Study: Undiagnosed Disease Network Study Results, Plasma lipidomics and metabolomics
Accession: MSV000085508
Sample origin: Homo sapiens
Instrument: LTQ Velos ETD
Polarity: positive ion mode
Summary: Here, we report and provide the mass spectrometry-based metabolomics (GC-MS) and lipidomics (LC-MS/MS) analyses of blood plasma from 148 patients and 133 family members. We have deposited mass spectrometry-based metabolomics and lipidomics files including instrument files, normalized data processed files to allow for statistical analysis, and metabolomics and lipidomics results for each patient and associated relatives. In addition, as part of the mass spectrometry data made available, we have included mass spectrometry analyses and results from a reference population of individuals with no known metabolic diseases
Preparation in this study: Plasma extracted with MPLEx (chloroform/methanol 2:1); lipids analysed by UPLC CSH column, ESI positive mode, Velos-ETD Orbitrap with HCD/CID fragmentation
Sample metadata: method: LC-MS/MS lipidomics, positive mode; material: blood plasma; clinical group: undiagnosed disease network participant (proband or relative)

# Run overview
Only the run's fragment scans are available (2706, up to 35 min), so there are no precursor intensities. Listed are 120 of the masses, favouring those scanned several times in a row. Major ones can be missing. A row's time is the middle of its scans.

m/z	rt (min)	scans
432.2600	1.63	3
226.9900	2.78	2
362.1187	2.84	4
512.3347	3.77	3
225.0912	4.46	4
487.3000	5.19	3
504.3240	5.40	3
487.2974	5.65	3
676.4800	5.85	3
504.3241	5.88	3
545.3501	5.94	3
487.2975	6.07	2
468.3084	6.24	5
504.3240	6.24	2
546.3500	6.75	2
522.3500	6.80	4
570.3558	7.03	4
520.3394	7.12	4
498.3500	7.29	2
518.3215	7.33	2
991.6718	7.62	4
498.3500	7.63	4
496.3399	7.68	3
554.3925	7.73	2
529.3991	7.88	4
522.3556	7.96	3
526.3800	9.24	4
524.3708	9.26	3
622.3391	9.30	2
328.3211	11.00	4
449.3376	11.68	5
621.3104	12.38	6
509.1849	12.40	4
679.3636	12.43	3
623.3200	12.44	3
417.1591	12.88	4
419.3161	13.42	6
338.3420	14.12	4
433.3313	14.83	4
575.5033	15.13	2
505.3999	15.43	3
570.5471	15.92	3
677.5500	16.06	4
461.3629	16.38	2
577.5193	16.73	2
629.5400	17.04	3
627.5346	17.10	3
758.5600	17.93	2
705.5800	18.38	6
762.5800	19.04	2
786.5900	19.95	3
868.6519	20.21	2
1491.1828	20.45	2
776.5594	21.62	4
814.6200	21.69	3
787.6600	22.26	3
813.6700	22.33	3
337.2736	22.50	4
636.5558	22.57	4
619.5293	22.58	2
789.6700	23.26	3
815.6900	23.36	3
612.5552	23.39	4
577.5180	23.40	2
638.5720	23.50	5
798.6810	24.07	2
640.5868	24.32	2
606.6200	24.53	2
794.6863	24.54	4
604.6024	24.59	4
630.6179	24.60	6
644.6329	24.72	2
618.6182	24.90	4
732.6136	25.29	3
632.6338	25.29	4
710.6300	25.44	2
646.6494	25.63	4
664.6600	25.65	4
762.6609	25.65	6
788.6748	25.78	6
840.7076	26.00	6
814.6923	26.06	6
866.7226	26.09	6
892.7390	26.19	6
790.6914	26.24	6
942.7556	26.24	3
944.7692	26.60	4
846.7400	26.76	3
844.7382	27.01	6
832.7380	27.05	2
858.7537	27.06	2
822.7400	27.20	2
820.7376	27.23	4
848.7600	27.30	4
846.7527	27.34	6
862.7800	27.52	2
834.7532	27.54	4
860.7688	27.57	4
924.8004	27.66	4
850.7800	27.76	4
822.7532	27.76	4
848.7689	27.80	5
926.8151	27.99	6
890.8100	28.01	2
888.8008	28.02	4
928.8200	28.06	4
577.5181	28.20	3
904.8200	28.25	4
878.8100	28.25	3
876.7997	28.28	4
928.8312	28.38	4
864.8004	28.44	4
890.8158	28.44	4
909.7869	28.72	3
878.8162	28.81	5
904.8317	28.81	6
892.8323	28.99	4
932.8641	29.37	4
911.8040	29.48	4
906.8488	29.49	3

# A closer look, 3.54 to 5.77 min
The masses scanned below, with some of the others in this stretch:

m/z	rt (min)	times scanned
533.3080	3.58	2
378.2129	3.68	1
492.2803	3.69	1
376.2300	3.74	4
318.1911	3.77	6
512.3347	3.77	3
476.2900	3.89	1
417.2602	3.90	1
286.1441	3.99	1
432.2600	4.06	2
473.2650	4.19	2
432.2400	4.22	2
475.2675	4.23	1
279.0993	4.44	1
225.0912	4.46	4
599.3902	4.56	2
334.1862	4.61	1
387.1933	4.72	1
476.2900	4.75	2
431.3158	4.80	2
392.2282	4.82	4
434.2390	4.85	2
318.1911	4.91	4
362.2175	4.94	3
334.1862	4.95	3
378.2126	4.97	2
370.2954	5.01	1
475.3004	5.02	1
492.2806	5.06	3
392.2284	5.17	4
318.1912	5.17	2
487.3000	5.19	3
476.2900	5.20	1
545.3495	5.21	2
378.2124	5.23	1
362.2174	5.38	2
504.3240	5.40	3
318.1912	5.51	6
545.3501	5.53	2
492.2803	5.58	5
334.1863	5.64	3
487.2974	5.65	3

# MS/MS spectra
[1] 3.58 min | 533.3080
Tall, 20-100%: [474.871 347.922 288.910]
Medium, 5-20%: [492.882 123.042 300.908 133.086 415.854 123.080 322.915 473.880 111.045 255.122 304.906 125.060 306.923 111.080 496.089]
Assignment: Low-mass fragments fit 133.086 C6H13O3+, 125.060 C7H9O2+. Formula: undetermined. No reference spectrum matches.

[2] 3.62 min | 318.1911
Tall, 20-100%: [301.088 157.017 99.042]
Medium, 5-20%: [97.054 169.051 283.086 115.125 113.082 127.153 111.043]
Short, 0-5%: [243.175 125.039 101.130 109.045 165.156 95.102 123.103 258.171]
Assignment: Composition C15H28NO6+; not identified further. A better scan would help confirm this. Much of the strong signal is not assigned to this ion.

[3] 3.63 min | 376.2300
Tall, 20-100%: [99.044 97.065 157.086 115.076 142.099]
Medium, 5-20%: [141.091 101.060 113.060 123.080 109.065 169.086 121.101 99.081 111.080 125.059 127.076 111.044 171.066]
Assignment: Formula candidates: C16H35NNaO7+, score 0.80. Top candidate: [M+Na]+ of C16H35NO7. If C16H35NNaO7+: fragment formulas: 171.066 C8H11O4+, 169.086 C9H13O3+, 157.086 C8H13O3+, 141.091 C8H13O2+, 127.076 C7H11O2+, 125.059 C7H9O2+, 123.080 C8H11O+, 121.101 C9H13+, 115.076 C6H11O2+, 113.060 C6H9O2+, 111.080 C7H11O+, 111.044 C6H7O2+, 109.065 C7H9O+, 101.060 C5H9O2+, 99.081 C6H11O+, 99.044 C5H7O2+, 97.065 C6H9O+. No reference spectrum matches.

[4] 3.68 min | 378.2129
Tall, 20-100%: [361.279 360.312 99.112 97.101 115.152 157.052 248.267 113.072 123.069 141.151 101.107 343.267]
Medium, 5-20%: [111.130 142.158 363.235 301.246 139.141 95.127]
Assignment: Low-mass fragments fit 142.158 C9H20N+, 101.107 C5H13N2+, 97.101 C7H13+. Formula: undetermined. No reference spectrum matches.

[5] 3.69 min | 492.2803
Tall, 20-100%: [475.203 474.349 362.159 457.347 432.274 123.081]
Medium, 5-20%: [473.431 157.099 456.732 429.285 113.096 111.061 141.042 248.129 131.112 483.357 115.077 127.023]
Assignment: Best ion formula, uncertain: C23H42NO10+. A better scan would help confirm this.

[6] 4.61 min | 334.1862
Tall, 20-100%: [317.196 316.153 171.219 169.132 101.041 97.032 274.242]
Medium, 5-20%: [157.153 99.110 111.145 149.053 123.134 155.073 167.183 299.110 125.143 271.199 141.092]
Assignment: Composition C15H28NO7+; not identified further. A better scan would help confirm this. Much of the strong signal is not assigned to this ion.

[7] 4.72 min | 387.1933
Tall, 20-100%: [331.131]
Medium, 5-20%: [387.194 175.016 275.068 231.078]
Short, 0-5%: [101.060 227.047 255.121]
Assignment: Mass differences fit C4H8 to 331.131. Formula candidates: C19H32O6P+, score 0.41. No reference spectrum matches.

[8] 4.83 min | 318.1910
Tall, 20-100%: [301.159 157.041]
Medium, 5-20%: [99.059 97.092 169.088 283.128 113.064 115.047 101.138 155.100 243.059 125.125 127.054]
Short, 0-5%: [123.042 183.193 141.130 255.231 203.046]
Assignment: Composition C15H28NO6+; not identified further. A better scan would help confirm this. Much of the strong signal is not assigned to this ion.

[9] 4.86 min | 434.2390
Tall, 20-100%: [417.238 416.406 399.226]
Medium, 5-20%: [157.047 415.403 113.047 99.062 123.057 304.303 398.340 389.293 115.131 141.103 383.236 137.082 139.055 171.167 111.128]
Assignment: Best ion formula, uncertain: C20H36NO9+. A better scan would help confirm this.

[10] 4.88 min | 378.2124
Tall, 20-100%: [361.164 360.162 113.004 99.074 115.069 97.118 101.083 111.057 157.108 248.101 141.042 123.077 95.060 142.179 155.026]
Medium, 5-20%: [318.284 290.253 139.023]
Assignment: Low-mass fragments fit 157.108 C6H13N4O+, 95.060 C5H7N2+. Formula: undetermined. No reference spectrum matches.

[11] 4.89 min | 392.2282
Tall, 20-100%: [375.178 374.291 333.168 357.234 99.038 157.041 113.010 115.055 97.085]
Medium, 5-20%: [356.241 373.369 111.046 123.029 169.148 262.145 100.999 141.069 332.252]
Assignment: Best ion formula, uncertain: C18H34NO8+. A better scan would help confirm this.

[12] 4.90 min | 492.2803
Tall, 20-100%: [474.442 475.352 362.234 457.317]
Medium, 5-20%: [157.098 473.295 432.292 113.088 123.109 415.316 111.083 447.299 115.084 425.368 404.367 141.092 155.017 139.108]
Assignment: Composition C23H42NO10+; not identified further. A better scan would help confirm this.

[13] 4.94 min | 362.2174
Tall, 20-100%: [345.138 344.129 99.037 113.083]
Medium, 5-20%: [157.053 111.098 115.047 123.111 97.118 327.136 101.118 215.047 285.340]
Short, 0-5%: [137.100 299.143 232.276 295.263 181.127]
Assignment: Composition C17H32NO7+; not identified further. A better scan would help confirm this.

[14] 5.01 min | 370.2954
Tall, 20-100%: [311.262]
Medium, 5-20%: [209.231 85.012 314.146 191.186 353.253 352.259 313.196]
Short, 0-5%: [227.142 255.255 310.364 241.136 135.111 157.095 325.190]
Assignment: Best ion formula, uncertain: C21H40NO4+. A better scan would help confirm this.

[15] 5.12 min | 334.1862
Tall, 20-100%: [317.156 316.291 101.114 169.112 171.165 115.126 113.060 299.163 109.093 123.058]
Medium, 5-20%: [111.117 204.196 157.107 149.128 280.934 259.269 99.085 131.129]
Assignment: Composition C15H28NO7+; not identified further. A better scan would help confirm this.

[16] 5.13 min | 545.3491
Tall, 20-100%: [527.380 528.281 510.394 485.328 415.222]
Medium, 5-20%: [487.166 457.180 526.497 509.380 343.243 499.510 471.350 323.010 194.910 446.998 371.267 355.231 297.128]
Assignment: Mass differences fit C2H4O2 to 485.328, C2H2O3 to 471.350. Formula: undetermined. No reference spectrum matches.

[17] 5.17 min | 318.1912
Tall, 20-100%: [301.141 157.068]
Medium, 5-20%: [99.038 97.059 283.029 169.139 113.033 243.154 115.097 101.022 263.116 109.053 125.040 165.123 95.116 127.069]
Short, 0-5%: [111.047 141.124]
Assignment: Composition C15H28NO6+; not identified further. A better scan would help confirm this. Much of the strong signal is not assigned to this ion.

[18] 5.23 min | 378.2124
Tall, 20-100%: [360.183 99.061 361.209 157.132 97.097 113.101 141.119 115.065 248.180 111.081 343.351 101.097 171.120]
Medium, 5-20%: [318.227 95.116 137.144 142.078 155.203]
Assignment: Low-mass fragments fit 111.081 C7H11O+, 101.097 C6H13O+. Formula: undetermined. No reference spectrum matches.

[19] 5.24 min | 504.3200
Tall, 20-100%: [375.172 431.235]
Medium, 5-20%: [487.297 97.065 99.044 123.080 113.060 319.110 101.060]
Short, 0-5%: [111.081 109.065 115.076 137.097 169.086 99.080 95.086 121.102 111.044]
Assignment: Low-mass fragments fit 123.080 C8H11O+, 101.060 C5H9O2+. Formula candidates: C31H42N3O3+, score 0.32. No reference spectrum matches.

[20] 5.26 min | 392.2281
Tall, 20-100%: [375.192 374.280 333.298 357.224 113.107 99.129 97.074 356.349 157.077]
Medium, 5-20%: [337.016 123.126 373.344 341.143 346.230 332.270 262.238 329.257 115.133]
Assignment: Best ion formula, uncertain: C18H34NO8+. A better scan would help confirm this.

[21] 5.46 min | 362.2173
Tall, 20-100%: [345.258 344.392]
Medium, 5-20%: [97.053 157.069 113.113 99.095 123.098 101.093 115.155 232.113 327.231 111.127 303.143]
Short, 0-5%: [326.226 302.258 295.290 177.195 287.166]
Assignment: Composition C17H32NO7+; not identified further. A better scan would help confirm this. Much of the strong signal is not assigned to this ion.

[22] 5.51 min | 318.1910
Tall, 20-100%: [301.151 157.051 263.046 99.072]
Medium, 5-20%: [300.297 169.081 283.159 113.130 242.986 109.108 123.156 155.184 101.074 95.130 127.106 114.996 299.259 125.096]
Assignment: Composition C15H28NO6+; not identified further. A better scan would help confirm this.

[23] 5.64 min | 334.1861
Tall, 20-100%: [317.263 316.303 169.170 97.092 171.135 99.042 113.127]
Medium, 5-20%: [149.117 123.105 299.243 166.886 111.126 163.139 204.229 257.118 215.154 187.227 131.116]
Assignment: Composition C15H28NO7+; not identified further. A better scan would help confirm this. Much of the strong signal is not assigned to this ion.

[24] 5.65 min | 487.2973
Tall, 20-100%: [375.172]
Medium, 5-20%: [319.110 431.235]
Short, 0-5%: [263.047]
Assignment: [M+H]+ of C29H43O4P; best candidate, uncertain: CC(C)(C)c1cc2c(c(C(C)(C)C)c1)OP(=O)(O)Oc1c(cc(C(C)(C)C)cc1C(C)(C)C)C2. Confidence 0.54. Class: Organic phosphoric acids and derivatives.
Annotated peaks: 431.235 C25H36O4P+ (C4H8 lost); 375.172 C21H28O4P+ (C8H16 lost); 319.110 C17H20O4P+ (C12H24 lost)
Possible structures for C29H43O4P [M+H]+ (probability): CC(C)(C)c1cc2c(c(C(C)(C)C)c1)OP(=O)(O)Oc1c(cc(C(C)(C)C)cc1C(C)(C)C)C2 (0.54); CC(C)(C)c1ccc2c(C(C)(C)C)c1Cc1c(C(C)(C)C)ccc(c1C(C)(C)C)OP(=O)(O)O2 (0.04); COP1(=O)Oc2c(cc(C(C)(C)C)cc2C(C)(C)C)-c2cc(C(C)(C)C)cc(C(C)(C)C)c2O1 (0.04); CC(C)(C)c1cc2c(c(C(C)(C)C)c1)Cc1c(cc(C(C)(C)C)cc1C(C)(C)C)OP(=O)(O)O2 (0.04); something else (0.34)

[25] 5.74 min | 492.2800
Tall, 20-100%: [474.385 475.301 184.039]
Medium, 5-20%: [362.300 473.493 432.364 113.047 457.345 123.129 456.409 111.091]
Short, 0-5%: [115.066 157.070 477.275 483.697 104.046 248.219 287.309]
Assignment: Composition C23H42NO10+; not identified further. A better scan would help confirm this.

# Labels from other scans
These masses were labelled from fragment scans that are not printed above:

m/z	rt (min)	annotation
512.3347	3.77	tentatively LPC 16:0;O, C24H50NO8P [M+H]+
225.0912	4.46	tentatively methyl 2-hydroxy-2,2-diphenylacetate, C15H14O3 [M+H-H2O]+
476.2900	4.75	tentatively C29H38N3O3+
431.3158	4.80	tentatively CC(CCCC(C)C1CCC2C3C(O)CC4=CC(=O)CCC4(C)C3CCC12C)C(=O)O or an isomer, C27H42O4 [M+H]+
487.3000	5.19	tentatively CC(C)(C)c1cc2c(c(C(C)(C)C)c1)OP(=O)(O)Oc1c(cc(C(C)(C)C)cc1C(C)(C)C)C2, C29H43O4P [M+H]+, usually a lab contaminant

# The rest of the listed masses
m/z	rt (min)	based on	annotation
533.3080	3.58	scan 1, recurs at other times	unassigned (perhaps background, or a peak's tail)
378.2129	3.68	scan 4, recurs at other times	unassigned (perhaps background, or a peak's tail)
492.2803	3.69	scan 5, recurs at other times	tentatively C23H42NO10+ (perhaps background, or a peak's tail)
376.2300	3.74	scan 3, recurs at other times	unassigned (perhaps background, or a peak's tail)
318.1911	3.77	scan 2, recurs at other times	probably C15H28NO6+ (the spectrum may be mixed) (perhaps background, or a peak's tail)
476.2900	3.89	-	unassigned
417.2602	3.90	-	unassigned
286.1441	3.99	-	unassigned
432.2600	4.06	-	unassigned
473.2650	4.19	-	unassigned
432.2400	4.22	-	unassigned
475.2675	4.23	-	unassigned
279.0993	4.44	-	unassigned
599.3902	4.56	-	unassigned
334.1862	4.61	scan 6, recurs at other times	probably C15H28NO7+ (the spectrum may be mixed) (perhaps background, or a peak's tail)
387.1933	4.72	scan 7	unassigned
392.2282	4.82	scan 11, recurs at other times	tentatively C18H34NO8+ (perhaps background, or a peak's tail)
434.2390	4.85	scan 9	tentatively C20H36NO9+
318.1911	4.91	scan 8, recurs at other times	probably C15H28NO6+ (the spectrum may be mixed) (perhaps background, or a peak's tail)
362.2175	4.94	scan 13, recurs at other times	probably C17H32NO7+ (perhaps background, or a peak's tail)
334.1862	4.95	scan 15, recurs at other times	probably C15H28NO7+ (perhaps background, or a peak's tail)
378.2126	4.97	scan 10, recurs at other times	unassigned (perhaps background, or a peak's tail)
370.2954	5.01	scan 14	tentatively C21H40NO4+
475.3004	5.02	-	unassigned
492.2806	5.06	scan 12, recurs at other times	probably C23H42NO10+ (perhaps background, or a peak's tail)
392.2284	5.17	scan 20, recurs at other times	tentatively C18H34NO8+ (perhaps background, or a peak's tail)
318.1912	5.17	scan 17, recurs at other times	probably C15H28NO6+ (the spectrum may be mixed) (perhaps background, or a peak's tail)
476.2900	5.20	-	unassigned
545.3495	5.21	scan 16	unassigned
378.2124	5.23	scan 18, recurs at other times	unassigned (perhaps background, or a peak's tail)
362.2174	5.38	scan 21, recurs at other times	probably C17H32NO7+ (the spectrum may be mixed) (perhaps background, or a peak's tail)
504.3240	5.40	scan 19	unassigned
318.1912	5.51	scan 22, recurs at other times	probably C15H28NO6+ (perhaps background, or a peak's tail)
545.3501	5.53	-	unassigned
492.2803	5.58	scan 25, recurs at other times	probably C23H42NO10+ (perhaps background, or a peak's tail)
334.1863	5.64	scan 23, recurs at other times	probably C15H28NO7+ (the spectrum may be mixed) (perhaps background, or a peak's tail)
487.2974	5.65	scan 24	tentatively CC(C)(C)c1cc2c(c(C(C)(C)C)c1)OP(=O)(O)Oc1c(cc(C(C)(C)C)cc1C(C)(C)C)C2, C29H43O4P [M+H]+, usually a lab contaminant